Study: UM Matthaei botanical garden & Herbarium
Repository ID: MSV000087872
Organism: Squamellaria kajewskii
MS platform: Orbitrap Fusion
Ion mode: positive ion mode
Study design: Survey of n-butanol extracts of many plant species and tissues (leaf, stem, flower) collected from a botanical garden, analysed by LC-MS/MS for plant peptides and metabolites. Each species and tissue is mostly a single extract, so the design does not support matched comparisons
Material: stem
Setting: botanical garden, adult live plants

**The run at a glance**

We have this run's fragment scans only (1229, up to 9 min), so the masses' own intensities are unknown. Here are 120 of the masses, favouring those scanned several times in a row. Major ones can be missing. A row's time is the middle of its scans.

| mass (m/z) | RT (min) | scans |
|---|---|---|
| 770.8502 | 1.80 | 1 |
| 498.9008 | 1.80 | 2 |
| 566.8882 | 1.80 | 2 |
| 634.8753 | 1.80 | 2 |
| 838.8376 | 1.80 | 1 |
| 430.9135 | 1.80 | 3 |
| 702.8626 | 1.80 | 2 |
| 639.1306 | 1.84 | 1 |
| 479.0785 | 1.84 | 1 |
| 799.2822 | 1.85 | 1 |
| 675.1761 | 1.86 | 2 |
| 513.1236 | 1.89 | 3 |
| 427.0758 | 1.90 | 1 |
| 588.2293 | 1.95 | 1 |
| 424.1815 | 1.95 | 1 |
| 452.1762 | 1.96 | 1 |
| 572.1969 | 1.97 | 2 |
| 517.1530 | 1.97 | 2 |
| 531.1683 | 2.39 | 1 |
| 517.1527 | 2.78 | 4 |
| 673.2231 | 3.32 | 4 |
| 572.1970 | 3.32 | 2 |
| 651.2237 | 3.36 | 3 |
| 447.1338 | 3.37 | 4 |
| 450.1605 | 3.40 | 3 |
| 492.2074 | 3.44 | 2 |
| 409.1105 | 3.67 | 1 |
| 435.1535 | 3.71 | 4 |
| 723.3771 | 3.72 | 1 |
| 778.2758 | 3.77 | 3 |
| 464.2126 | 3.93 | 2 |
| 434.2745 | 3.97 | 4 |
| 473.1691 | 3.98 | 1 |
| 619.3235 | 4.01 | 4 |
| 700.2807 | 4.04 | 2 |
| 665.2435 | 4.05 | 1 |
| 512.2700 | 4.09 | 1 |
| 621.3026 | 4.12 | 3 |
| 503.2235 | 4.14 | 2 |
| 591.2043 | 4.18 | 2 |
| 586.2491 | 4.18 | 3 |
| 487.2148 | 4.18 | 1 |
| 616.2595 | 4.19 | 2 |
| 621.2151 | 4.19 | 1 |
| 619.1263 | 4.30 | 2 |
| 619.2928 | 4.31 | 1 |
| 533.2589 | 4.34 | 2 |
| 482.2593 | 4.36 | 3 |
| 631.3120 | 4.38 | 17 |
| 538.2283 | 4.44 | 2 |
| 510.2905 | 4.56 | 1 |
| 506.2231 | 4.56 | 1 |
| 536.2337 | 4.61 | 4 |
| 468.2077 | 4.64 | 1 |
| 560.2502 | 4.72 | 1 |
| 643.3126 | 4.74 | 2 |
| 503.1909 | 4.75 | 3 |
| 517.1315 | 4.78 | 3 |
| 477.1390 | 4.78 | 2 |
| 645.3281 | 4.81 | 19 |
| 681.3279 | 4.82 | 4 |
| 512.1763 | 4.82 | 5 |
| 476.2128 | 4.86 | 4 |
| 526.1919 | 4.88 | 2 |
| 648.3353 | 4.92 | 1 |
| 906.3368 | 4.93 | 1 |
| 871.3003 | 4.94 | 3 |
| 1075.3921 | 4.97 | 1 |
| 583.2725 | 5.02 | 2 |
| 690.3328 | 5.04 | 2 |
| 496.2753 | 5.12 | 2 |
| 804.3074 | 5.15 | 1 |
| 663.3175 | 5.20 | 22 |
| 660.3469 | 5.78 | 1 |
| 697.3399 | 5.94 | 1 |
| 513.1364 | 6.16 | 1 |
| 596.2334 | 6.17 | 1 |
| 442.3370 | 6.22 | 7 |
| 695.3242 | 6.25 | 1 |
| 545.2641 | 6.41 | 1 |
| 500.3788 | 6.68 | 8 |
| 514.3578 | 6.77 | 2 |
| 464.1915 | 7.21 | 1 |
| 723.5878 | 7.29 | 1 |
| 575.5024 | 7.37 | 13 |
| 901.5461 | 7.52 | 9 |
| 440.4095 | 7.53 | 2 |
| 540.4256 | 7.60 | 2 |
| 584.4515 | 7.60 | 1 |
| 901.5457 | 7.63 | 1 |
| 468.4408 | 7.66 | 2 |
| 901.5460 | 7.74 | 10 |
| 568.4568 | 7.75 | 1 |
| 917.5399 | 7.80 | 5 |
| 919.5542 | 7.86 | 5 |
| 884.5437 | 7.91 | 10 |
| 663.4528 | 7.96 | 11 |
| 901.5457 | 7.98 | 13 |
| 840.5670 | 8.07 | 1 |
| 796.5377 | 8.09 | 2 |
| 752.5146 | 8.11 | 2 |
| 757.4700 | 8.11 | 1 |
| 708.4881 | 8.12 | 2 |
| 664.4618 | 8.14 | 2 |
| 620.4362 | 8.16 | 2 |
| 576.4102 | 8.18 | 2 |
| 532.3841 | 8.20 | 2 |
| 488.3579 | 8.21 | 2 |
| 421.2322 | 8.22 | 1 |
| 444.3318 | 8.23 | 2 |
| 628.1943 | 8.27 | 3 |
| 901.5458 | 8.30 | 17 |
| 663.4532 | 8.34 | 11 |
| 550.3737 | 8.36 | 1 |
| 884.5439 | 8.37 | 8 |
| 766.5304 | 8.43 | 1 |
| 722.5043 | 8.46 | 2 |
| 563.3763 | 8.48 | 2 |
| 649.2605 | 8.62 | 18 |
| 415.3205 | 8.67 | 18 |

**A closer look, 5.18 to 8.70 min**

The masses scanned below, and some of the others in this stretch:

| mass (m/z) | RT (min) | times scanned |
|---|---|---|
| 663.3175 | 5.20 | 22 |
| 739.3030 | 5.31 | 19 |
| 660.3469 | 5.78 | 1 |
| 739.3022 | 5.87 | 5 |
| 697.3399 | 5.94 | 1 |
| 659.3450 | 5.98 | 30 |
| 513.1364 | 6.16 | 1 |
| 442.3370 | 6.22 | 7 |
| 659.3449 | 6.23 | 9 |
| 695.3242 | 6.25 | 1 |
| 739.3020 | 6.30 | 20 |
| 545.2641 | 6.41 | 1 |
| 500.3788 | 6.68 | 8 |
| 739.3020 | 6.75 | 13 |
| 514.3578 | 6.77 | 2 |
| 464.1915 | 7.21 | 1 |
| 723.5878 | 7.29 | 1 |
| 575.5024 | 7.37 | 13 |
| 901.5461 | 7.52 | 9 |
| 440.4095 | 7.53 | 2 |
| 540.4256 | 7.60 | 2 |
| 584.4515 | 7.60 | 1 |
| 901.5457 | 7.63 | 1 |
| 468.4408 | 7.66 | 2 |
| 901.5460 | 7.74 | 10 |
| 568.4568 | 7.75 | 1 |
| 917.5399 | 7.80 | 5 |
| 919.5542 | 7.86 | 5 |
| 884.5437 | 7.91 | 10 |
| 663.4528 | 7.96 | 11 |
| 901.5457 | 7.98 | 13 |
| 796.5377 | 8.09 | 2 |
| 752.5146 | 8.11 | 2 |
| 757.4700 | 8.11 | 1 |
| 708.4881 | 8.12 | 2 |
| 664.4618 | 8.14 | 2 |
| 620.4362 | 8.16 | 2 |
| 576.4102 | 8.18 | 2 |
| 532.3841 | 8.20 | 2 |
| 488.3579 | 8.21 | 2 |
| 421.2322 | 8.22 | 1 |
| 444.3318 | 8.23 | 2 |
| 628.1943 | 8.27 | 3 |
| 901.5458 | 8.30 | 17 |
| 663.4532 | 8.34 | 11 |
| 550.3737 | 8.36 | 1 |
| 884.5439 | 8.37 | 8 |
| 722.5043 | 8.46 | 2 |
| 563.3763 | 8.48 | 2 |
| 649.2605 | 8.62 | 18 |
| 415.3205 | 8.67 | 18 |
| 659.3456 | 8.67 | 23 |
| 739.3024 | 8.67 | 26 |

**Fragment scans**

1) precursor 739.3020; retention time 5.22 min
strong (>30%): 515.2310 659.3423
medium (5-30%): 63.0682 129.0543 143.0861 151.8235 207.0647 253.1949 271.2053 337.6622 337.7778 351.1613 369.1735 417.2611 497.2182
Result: Ion formula probably C33H55O14S2+.
Peak assignments: 129.0543 = C6H9O3+; 143.0861 = C11H11+; 207.0647 = C11H11O4+; 253.1949 = C19H25+; 271.2053 = C19H27O+; 369.1735 = C19H29O5S+; 497.2182 = C25H37O8S+; 515.2310 = C25H39O9S+

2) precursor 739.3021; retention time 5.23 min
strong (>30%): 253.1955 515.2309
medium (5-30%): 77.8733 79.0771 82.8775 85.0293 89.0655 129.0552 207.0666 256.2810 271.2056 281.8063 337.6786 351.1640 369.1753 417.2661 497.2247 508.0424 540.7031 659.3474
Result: Ion formula probably C33H55O14S2+.
Peak assignments: 85.0293 = C4H5O2+; 129.0552 = C6H9O3+; 253.1955 = C19H25+; 271.2056 = C19H27O+; 515.2309 = C25H39O9S+; 659.3474 = C33H55O11S+ (SO3 lost)

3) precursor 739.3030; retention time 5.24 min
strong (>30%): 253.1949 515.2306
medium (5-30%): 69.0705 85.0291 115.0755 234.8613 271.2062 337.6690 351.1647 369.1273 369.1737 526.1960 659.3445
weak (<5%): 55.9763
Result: Ion formula probably C33H55O14S2+.
Peak assignments: 69.0705 = C5H9+; 85.0291 = C4H5O2+; 115.0755 = C6H11O2+; 253.1949 = C19H25+; 271.2062 = C19H27O+; 369.1273 = C28H17O+; 369.1737 = C19H29O5S+; 515.2306 = C25H39O9S+; 659.3445 = C33H55O11S+ (SO3 lost)

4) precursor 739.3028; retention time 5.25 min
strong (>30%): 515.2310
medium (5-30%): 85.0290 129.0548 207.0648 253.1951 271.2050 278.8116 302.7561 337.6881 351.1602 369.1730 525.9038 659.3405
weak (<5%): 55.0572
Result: Ion formula probably C33H55O14S2+.
Peak assignments: 85.0290 = C4H5O2+; 129.0548 = C6H9O3+; 207.0648 = C11H11O4+; 253.1951 = C19H25+; 271.2050 = C19H27O+; 351.1602 = C22H23O4+; 369.1730 = C19H29O5S+; 515.2310 = C25H39O9S+

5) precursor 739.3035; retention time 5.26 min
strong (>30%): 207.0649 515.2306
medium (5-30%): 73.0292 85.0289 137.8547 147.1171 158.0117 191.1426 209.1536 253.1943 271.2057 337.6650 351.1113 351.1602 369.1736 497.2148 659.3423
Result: Ion formula probably C33H55O14S2+.
Peak assignments: 73.0292 = C3H5O2+; 85.0289 = C4H5O2+; 147.1171 = C11H15+; 191.1426 = C13H19O+; 207.0649 = C11H11O4+; 209.1536 = C13H21O2+; 253.1943 = C19H25+; 271.2057 = C19H27O+; 351.1113 = C14H23O8S+; 351.1602 = C22H23O4+; 369.1736 = C19H29O5S+; 515.2306 = C25H39O9S+

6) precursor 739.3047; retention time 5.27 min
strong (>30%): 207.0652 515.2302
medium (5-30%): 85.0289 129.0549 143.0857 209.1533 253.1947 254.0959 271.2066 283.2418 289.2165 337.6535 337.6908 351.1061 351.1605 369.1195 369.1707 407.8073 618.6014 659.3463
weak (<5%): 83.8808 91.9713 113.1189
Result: Ion formula probably C33H55O14S2+.
Peak assignments: 85.0289 = C4H5O2+; 129.0549 = C6H9O3+; 143.0857 = C11H11+; 207.0652 = C11H11O4+; 209.1533 = C13H21O2+; 253.1947 = C19H25+; 271.2066 = C19H27O+; 283.2418 = C21H31+; 289.2165 = C19H29O2+; 351.1605 = C22H23O4+; 515.2302 = C25H39O9S+; 659.3463 = C33H55O11S+ (SO3 lost)

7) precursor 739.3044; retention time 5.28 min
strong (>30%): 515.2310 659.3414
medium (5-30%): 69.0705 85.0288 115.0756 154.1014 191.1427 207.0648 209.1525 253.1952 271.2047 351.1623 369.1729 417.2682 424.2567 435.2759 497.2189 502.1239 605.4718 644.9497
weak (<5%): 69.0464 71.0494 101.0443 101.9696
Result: Ion formula probably C33H55O14S2+.
Peak assignments: 69.0705 = C5H9+; 71.0494 = C4H7O+; 85.0288 = C4H5O2+; 115.0756 = C6H11O2+; 191.1427 = C13H19O+; 207.0648 = C11H11O4+; 253.1952 = C19H25+; 271.2047 = C19H27O+; 351.1623 = C19H27O4S+; 369.1729 = C19H29O5S+; 417.2682 = C22H41O5S+; 497.2189 = C25H37O8S+; 515.2310 = C25H39O9S+

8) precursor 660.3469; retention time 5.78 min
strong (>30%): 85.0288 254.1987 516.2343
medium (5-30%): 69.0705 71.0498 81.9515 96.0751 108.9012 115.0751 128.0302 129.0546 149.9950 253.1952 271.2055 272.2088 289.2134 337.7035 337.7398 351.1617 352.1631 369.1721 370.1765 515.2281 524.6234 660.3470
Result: Ion formula probably C33H55O11S+. The selected precursor is its M+1 isotope peak.

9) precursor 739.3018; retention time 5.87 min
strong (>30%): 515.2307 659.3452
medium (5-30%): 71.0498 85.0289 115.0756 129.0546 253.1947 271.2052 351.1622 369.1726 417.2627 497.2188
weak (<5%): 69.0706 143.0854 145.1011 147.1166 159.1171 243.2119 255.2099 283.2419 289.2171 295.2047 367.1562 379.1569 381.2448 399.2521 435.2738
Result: Ion formula probably C33H55O14S2+.
Peak assignments: 69.0706 = C5H9+; 71.0498 = C4H7O+; 85.0289 = C4H5O2+; 115.0756 = C6H11O2+; 129.0546 = C6H9O3+; 147.1166 = C11H15+; 253.1947 = C19H25+; 271.2052 = C19H27O+; 289.2171 = C19H29O2+; 295.2047 = C21H27O+; 351.1622 = C19H27O4S+; 497.2188 = C25H37O8S+; 515.2307 = C25H39O9S+; 659.3452 = C33H55O11S+ (SO3 lost)

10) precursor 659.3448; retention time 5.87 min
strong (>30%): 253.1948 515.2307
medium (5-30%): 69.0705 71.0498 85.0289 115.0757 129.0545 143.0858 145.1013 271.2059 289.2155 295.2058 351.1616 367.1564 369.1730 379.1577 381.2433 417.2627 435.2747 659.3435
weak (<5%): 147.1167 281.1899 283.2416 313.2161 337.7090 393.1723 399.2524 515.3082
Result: Ion C33H55O11S+, likely [M+H]+ of C33H54O11S; structure open.
Peak assignments: 69.0705 = C5H9+; 71.0498 = C4H7O+; 85.0289 = C4H5O2+; 115.0757 = C6H11O2+; 129.0545 = C6H9O3+; 143.0858 = C11H11+; 145.1013 = C11H13+; 147.1167 = C11H15+; 253.1948 = C19H25+; 271.2059 = C19H27O+; 289.2155 = C19H29O2+; 295.2058 = C21H27O+; 351.1616 = C19H27O4S+; 367.1564 = C19H27O5S+; 369.1730 = C19H29O5S+; 379.1577 = C20H27O5S+; 417.2627 = C25H37O5+; 435.2747 = C25H39O6+; 515.2307 = C25H39O9S+; 659.3435 = C33H55O11S+ precursor

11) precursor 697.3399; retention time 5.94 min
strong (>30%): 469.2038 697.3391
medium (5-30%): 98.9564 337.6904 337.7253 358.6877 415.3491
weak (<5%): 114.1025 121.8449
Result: Ion formula C33H54NaO14+; adduct and structure open. Another ion of the same compound would help confirm this.

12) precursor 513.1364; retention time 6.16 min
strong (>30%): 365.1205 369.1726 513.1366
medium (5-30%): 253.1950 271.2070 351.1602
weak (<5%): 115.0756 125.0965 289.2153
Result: Ion C24H26NaO11+, likely [M+Na]+ of C24H26O11; structure open.

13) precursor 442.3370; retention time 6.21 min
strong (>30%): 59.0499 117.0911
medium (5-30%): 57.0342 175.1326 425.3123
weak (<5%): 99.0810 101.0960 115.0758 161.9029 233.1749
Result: [M+NH4]+ of C21H44O8, probably PPG (7), CC(O)COC(C)COC(C)COC(C)COC(C)COC(C)COC(C)CO. Class: Organooxygen compounds.
Structure candidates for C21H44O8 [M+NH4]+, most likely first: PPG (7), CC(O)COC(C)COC(C)COC(C)COC(C)COC(C)COC(C)CO, p=0.86; CC(O)COCC(C)OCC(C)OCC(C)OCC(C)OCC(C)OCC(C)O, p=0.03; other, p=0.11
Peak assignments: 57.0342 = C3H5O+; 59.0499 = C3H7O+; 115.0758 = C6H11O2+; 117.0911 = C6H13O2+; 175.1326 = C9H19O3+; 233.1749 = C12H25O4+; 425.3123 = C21H45O8+ (NH3 lost)

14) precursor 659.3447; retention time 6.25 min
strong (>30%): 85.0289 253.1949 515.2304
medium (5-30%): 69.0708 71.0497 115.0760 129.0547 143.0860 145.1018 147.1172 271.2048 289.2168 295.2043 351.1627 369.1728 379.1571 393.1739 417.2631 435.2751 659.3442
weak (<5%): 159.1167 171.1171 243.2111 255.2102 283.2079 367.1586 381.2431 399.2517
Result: Tentatively CC1CCC2(OC1)OC1CC3C4CCC5CC(O)CC(OC6OC(C)C(OS(=O)(=O)O)C(O)C6O)C5(C)C4CCC3(C)C1C2C or a related isomer (C33H54O11S, [M+H]+).
Peak assignments: 69.0708 = C5H9+; 71.0497 = C4H7O+; 85.0289 = C4H5O2+; 115.0760 = C6H11O2+; 129.0547 = C6H9O3+; 143.0860 = C11H11+; 145.1018 = C11H13+; 147.1172 = C11H15+; 243.2111 = C18H27+; 253.1949 = C19H25+; 271.2048 = C19H27O+; 289.2168 = C19H29O2+; 351.1627 = C19H27O4S+; 369.1728 = C19H29O5S+; 379.1571 = C20H27O5S+; 399.2517 = C25H35O4+; 417.2631 = C25H37O5+; 435.2751 = C25H39O6+; 515.2304 = C25H39O9S+; 659.3442 = C33H55O11S+ precursor

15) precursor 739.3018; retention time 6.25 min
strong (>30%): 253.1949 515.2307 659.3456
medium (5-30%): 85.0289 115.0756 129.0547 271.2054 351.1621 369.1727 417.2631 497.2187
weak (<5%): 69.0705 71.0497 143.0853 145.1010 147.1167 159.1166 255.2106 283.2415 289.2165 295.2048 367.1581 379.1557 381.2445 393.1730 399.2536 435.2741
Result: Ion formula probably C33H55O14S2+.
Peak assignments: 71.0497 = C4H7O+; 85.0289 = C4H5O2+; 115.0756 = C6H11O2+; 129.0547 = C6H9O3+; 253.1949 = C19H25+; 271.2054 = C19H27O+; 289.2165 = C19H29O2+; 351.1621 = C19H27O4S+; 497.2187 = C25H37O8S+; 515.2307 = C25H39O9S+; 659.3456 = C33H55O11S+ (SO3 lost)

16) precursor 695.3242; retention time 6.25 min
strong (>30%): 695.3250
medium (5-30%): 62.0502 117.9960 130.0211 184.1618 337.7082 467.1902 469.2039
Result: Ion C33H52NaO14+, likely [M+Na]+ of C33H52O14; structure open. Another ion of the same compound would help confirm this.
Peak assignments: 469.2039 = C21H34NaO10+; 695.3250 = C33H52NaO14+ precursor

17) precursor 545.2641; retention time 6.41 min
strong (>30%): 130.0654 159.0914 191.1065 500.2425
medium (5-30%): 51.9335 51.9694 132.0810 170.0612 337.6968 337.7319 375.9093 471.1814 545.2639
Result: Ion formula probably C32H37N2O6+.
Peak assignments: 130.0654 = C9H8N+; 132.0810 = C9H10N+; 159.0914 = C10H11N2+; 191.1065 = C12H15O2+; 471.1814 = C29H27O6+ (C3H10N2 lost); 500.2425 = C31H34NO5+ (CH3NO lost); 545.2639 = C32H37N2O6+ precursor

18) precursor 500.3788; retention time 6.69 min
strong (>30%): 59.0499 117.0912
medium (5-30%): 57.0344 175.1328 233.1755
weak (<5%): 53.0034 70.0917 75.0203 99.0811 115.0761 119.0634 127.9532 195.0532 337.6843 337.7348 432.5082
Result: [M+NH4]+ of C24H50O9, probably PPG (8), CC(O)COC(C)COC(C)COC(C)COC(C)COC(C)COC(C)COC(C)CO.
Structure candidates for C24H50O9 [M+NH4]+, most likely first: PPG (8), CC(O)COC(C)COC(C)COC(C)COC(C)COC(C)COC(C)COC(C)CO, p=0.72; CC(O)COC(C)COC(C)COC(C)COCC(C)OCC(C)OCC(C)OCC(C)O, p=0.06; other, p=0.22
Peak assignments: 57.0344 = C3H5O+; 59.0499 = C3H7O+; 115.0761 = C6H11O2+; 117.0912 = C6H13O2+; 175.1328 = C9H19O3+; 233.1755 = C12H25O4+

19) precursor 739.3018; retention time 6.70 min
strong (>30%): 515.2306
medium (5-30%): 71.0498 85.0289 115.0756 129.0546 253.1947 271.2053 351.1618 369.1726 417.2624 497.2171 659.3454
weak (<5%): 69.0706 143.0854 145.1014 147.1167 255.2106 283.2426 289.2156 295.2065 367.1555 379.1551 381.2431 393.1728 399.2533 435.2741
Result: Ion formula probably C33H55O14S2+.
Peak assignments: 69.0706 = C5H9+; 71.0498 = C4H7O+; 85.0289 = C4H5O2+; 115.0756 = C6H11O2+; 129.0546 = C6H9O3+; 253.1947 = C19H25+; 271.2053 = C19H27O+; 289.2156 = C19H29O2+; 351.1618 = C19H27O4S+; 417.2624 = C25H37O5+; 515.2306 = C25H39O9S+; 659.3454 = C33H55O11S+ (SO3 lost)

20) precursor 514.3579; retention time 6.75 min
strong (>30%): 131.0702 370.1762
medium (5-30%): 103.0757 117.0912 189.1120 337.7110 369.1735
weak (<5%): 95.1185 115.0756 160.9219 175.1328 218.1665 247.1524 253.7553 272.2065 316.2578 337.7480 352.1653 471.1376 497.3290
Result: Ion C24H52NO10+, likely [M+NH4]+ of C24H48O10; structure open. A better scan would help confirm this.
Structure candidates for C24H48O10 [M+NH4]+, most likely first: CC(O)COC(C)COC(C)COC(C)COC(C)COC(C)COC(C)COC(C)C(=O)O (in silico), p=0.14; CC(O)COC(C)COC(C)COC(C)C(=O)OC(C)COC(C)COC(C)COC(C)CO, p=0.07; CC(O)COC(C)COC(C)COC(C)COC(C)COC(C)COC(C)COCCC(=O)O, p=0.03; other, p=0.76
Peak assignments: 103.0757 = C5H11O2+; 117.0912 = C6H13O2+; 131.0702 = C6H11O3+; 175.1328 = C9H19O3+; 189.1120 = C9H17O4+

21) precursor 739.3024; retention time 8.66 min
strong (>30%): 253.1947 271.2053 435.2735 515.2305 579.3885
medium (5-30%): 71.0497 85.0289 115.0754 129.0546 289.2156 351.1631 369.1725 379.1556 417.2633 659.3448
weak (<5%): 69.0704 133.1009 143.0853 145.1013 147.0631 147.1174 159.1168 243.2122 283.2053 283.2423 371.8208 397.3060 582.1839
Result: Neutral losses: SO3 to 659.3448. By mass alone: 115.0754 C6H11O2+, 85.0289 C4H5O2+, 71.0497 C4H7O+.

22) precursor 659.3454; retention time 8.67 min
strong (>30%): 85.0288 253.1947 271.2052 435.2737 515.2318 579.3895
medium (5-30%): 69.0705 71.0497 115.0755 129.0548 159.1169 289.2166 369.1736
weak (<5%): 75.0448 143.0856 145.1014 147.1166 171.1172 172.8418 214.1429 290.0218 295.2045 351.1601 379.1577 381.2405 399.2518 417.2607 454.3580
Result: Tentatively CC1CCC2(OC1)OC1CC3C4CCC5CC(O)CC(OC6OC(C)C(OS(=O)(=O)O)C(O)C6O)C5(C)C4CCC3(C)C1C2C or a related isomer (C33H54O11S, [M+H]+). Class: Steroids and steroid derivatives.
Structure candidates for C33H54O11S [M+H]+, most likely first: CC1CCC2(OC1)OC1CC3C4CCC5CC(O)CC(OC6OC(C)C(OS(=O)(=O)O)C(O)C6O)C5(C)C4CCC3(C)C1C2C, p=0.07; CC1CCC2(OC1)OC1CC3C4CCC5CC(OS(=O)(=O)O)CC(OC6OC(C)C(O)C(O)C6O)C5(C)C4CCC3(C)C1C2C (in silico), p=0.03; other, p=0.90
Peak assignments: 69.0705 = C5H9+; 71.0497 = C4H7O+; 85.0288 = C4H5O2+; 115.0755 = C6H11O2+; 129.0548 = C6H9O3+; 143.0856 = C11H11+; 159.1169 = C12H15+; 253.1947 = C19H25+; 271.2052 = C19H27O+; 289.2166 = C19H29O2+; 351.1601 = C22H23O4+; 369.1736 = C19H29O5S+; 399.2518 = C25H35O4+; 435.2737 = C25H39O6+; 515.2318 = C25H39O9S+; 579.3895 = C33H55O8+ (SO3 lost)

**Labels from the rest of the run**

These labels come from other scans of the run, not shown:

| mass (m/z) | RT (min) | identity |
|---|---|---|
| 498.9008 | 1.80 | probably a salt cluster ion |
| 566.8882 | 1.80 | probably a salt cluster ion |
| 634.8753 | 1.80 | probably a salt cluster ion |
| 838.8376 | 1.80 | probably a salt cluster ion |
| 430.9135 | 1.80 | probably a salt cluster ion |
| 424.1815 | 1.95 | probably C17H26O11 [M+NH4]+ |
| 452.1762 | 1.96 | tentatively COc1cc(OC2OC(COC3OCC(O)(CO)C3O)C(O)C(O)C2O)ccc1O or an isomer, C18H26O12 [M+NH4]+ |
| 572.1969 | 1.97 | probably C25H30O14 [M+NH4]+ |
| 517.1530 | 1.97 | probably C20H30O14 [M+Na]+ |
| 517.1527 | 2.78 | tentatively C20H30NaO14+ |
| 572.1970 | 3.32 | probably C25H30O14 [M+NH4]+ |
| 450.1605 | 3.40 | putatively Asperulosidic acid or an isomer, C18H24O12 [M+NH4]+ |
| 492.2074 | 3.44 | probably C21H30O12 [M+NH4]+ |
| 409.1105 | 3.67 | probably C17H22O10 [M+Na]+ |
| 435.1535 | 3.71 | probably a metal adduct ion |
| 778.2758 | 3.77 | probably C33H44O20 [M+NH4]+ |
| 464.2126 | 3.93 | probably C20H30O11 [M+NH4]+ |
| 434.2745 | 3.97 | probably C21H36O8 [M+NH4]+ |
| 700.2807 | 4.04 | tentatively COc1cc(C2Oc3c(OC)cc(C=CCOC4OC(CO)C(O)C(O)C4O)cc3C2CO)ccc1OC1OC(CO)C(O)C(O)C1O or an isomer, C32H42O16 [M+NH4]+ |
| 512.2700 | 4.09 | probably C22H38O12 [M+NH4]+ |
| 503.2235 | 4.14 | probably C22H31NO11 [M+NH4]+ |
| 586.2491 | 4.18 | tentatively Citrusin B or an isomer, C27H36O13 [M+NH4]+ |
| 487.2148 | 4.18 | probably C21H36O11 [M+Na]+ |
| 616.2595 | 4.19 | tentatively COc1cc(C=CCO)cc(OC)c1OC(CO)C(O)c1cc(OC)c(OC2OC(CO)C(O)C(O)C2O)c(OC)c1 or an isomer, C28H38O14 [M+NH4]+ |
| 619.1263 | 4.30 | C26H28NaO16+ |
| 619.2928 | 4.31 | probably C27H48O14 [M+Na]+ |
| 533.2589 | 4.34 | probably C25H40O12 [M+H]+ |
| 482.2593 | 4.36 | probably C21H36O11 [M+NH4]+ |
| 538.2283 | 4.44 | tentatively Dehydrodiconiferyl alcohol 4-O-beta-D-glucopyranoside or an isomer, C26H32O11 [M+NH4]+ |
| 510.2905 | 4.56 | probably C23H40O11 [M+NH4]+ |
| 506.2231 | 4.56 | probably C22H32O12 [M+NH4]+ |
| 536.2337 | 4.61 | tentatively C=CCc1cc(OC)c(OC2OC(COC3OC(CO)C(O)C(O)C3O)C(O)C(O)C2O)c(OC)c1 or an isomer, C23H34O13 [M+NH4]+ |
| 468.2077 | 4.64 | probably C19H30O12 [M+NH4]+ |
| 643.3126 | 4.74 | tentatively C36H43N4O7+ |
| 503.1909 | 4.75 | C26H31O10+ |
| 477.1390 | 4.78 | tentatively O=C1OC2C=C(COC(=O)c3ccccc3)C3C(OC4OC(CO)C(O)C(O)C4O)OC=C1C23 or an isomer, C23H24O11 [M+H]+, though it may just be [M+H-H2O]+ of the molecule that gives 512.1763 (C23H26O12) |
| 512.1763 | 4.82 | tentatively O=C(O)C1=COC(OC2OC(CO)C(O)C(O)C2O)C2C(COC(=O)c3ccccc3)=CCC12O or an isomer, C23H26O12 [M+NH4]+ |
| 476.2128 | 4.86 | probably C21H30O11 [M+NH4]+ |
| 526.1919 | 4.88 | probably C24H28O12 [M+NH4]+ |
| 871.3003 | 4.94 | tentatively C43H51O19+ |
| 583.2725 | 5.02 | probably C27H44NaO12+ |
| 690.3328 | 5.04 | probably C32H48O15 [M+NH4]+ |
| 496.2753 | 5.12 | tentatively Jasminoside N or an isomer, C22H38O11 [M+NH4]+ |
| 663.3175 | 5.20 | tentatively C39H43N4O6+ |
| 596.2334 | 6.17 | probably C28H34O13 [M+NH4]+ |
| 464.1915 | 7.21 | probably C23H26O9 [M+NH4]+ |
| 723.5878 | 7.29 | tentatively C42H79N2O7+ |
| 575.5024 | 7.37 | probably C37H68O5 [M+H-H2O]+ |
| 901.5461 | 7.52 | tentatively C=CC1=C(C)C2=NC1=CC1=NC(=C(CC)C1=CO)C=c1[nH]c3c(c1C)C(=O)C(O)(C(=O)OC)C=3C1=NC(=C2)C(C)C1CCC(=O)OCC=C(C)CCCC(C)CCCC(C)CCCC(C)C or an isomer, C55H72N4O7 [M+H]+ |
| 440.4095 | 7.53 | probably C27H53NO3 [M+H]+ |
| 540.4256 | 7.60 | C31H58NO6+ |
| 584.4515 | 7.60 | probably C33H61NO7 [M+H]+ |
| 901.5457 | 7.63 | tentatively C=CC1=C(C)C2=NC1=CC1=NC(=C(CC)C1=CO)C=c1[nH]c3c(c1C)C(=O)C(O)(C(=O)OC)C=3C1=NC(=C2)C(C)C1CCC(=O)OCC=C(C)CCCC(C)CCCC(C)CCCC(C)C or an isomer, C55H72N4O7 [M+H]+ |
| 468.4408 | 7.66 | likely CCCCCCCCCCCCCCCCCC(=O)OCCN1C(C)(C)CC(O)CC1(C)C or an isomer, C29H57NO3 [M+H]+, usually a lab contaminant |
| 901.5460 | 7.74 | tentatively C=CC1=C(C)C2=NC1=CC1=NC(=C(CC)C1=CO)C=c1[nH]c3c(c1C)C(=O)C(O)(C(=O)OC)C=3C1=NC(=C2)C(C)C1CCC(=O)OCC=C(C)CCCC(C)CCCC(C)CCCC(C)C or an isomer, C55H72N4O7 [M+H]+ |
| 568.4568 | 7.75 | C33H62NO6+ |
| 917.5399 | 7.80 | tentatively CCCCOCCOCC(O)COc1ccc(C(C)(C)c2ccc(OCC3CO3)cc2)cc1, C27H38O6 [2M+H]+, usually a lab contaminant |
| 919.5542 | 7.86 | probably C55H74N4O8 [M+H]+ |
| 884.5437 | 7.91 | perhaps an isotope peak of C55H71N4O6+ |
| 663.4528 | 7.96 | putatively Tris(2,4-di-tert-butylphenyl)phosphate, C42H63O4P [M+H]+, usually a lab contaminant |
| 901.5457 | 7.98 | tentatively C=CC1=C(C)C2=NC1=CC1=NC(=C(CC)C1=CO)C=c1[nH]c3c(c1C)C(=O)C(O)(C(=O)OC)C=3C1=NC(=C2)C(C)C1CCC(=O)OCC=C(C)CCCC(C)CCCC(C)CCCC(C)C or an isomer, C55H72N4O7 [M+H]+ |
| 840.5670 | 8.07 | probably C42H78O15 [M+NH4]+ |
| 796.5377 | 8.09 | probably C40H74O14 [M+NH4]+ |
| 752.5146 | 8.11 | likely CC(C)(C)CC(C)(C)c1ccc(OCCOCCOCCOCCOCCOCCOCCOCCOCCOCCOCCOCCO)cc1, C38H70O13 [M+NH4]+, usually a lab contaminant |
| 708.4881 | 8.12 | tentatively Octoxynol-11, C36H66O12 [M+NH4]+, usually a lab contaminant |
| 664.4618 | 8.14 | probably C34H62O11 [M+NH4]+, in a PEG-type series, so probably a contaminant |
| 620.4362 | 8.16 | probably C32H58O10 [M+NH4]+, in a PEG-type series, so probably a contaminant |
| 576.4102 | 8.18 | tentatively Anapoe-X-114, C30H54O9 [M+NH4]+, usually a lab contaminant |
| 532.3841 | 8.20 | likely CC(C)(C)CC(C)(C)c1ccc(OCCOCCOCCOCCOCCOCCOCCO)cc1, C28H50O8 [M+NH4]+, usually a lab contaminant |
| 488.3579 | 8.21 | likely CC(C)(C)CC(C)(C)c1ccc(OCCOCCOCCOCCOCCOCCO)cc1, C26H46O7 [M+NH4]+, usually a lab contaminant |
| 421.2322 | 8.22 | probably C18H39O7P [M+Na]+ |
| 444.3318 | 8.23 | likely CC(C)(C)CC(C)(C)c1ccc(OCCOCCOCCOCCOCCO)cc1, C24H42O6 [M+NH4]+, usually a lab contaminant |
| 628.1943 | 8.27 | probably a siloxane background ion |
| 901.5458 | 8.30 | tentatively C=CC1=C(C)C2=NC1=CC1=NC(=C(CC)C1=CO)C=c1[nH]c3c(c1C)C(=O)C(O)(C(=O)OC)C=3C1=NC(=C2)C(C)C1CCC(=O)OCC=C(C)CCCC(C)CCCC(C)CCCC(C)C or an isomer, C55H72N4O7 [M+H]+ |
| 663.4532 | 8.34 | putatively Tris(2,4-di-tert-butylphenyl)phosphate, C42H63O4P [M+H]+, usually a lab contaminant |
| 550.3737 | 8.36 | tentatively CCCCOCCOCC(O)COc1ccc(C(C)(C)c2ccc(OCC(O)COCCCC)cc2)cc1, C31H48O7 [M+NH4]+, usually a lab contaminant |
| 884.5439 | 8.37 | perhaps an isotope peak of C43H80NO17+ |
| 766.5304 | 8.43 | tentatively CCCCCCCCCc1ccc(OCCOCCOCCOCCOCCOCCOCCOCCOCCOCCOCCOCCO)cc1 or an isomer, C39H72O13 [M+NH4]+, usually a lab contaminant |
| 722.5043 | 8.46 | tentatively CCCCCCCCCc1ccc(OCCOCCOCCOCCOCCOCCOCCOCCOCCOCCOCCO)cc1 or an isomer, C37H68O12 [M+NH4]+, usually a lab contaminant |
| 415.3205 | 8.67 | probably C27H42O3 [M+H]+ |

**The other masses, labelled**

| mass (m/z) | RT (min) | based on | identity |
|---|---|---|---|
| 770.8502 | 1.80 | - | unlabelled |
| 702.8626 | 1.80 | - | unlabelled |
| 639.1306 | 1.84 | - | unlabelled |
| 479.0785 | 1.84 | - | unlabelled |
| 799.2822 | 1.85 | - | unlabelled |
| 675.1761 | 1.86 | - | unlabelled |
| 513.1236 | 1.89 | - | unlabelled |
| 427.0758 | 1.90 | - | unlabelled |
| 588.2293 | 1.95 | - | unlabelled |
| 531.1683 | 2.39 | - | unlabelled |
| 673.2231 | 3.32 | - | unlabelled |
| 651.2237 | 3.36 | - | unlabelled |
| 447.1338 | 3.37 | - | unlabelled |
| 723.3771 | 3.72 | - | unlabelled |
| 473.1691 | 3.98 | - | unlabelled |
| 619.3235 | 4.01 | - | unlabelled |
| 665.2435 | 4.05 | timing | probably [M+H-H2O]+ of the molecule that gives 700.2807 (C32H42O16) |
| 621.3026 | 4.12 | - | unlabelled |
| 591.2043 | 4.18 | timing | probably [M+Na]+ of the molecule that gives 586.2491 (tentatively Citrusin B or an isomer) |
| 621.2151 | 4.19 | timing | probably [M+Na]+ of the molecule that gives 616.2595 (C28H38O14) |
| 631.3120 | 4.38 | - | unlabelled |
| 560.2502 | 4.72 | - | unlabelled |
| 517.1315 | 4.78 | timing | probably [M+Na]+ of the molecule that gives 512.1763 (C23H26O12) |
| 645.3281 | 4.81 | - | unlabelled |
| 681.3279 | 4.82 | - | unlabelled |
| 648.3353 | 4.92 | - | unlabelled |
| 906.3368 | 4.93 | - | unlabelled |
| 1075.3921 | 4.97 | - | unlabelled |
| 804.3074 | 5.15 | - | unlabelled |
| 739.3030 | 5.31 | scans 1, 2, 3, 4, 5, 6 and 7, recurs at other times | tentatively C33H55O14S2+ (perhaps background, or a peak's tail) |
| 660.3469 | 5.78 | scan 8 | perhaps an isotope peak of C33H55O11S+ |
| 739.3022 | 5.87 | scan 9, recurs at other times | tentatively C33H55O14S2+ (perhaps background, or a peak's tail) |
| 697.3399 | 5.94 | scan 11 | probably C33H54NaO14+ |
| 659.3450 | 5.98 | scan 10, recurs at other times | probably C33H54O11S [M+H]+ (perhaps background, or a peak's tail) |
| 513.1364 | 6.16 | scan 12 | probably C24H26O11 [M+Na]+ |
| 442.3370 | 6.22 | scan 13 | likely PPG (7), C21H44O8 [M+NH4]+, usually a lab contaminant |
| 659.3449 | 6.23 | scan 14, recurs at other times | tentatively CC1CCC2(OC1)OC1CC3C4CCC5CC(O)CC(OC6OC(C)C(OS(=O)(=O)O)C(O)C6O)C5(C)C4CCC3(C)C1C2C or an isomer, C33H54O11S [M+H]+ (perhaps background, or a peak's tail) |
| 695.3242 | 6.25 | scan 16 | probably C33H52O14 [M+Na]+ |
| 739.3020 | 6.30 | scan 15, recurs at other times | tentatively C33H55O14S2+ (perhaps background, or a peak's tail) |
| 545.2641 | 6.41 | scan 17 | tentatively C32H37N2O6+ |
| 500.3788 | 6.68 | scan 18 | likely PPG (8), C24H50O9 [M+NH4]+, usually a lab contaminant |
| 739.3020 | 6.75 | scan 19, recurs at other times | tentatively C33H55O14S2+ (perhaps background, or a peak's tail) |
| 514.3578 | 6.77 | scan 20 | probably C24H48O10 [M+NH4]+ |
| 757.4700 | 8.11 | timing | probably [M+Na]+ of the molecule that gives 752.5146 (C38H70O13), usually a lab contaminant |
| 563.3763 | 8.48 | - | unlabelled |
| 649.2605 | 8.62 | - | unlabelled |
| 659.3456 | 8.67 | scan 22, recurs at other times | tentatively CC1CCC2(OC1)OC1CC3C4CCC5CC(O)CC(OC6OC(C)C(OS(=O)(=O)O)C(O)C6O)C5(C)C4CCC3(C)C1C2C or an isomer, C33H54O11S [M+H]+ (perhaps background, or a peak's tail) |
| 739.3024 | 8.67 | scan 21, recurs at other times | unlabelled (perhaps background, or a peak's tail) |

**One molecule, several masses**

- At 4.04 min, 2 masses probably come from one molecule, tentatively COc1cc(C2Oc3c(OC)cc(C=CCOC4OC(CO)C(O)C(O)C4O)cc3C2CO)ccc1OC1OC(CO)C(O)C(O)C1O or an isomer (C32H42O16): 700.2807 [M+NH4]+ and 665.2435 [M+H-H2O]+.
- At 4.18 min, 2 masses probably come from one molecule, tentatively Citrusin B or an isomer (C27H36O13): 586.2491 [M+NH4]+ and 591.2043 [M+Na]+.
- At 4.19 min, 2 masses probably come from one molecule, tentatively COc1cc(C=CCO)cc(OC)c1OC(CO)C(O)c1cc(OC)c(OC2OC(CO)C(O)C(O)C2O)c(OC)c1 or an isomer (C28H38O14): 616.2595 [M+NH4]+ and 621.2151 [M+Na]+.
- At 4.82 min, 2 masses probably come from one molecule, tentatively O=C(O)C1=COC(OC2OC(CO)C(O)C(O)C2O)C2C(COC(=O)c3ccccc3)=CCC12O or an isomer (C23H26O12): 512.1763 [M+NH4]+ and 517.1315 [M+Na]+.
- At 8.11 min, 2 masses probably come from one molecule, likely CC(C)(C)CC(C)(C)c1ccc(OCCOCCOCCOCCOCCOCCOCCOCCOCCOCCOCCOCCO)cc1 (C38H70O13), usually a lab contaminant: 752.5146 [M+NH4]+ and 757.4700 [M+Na]+.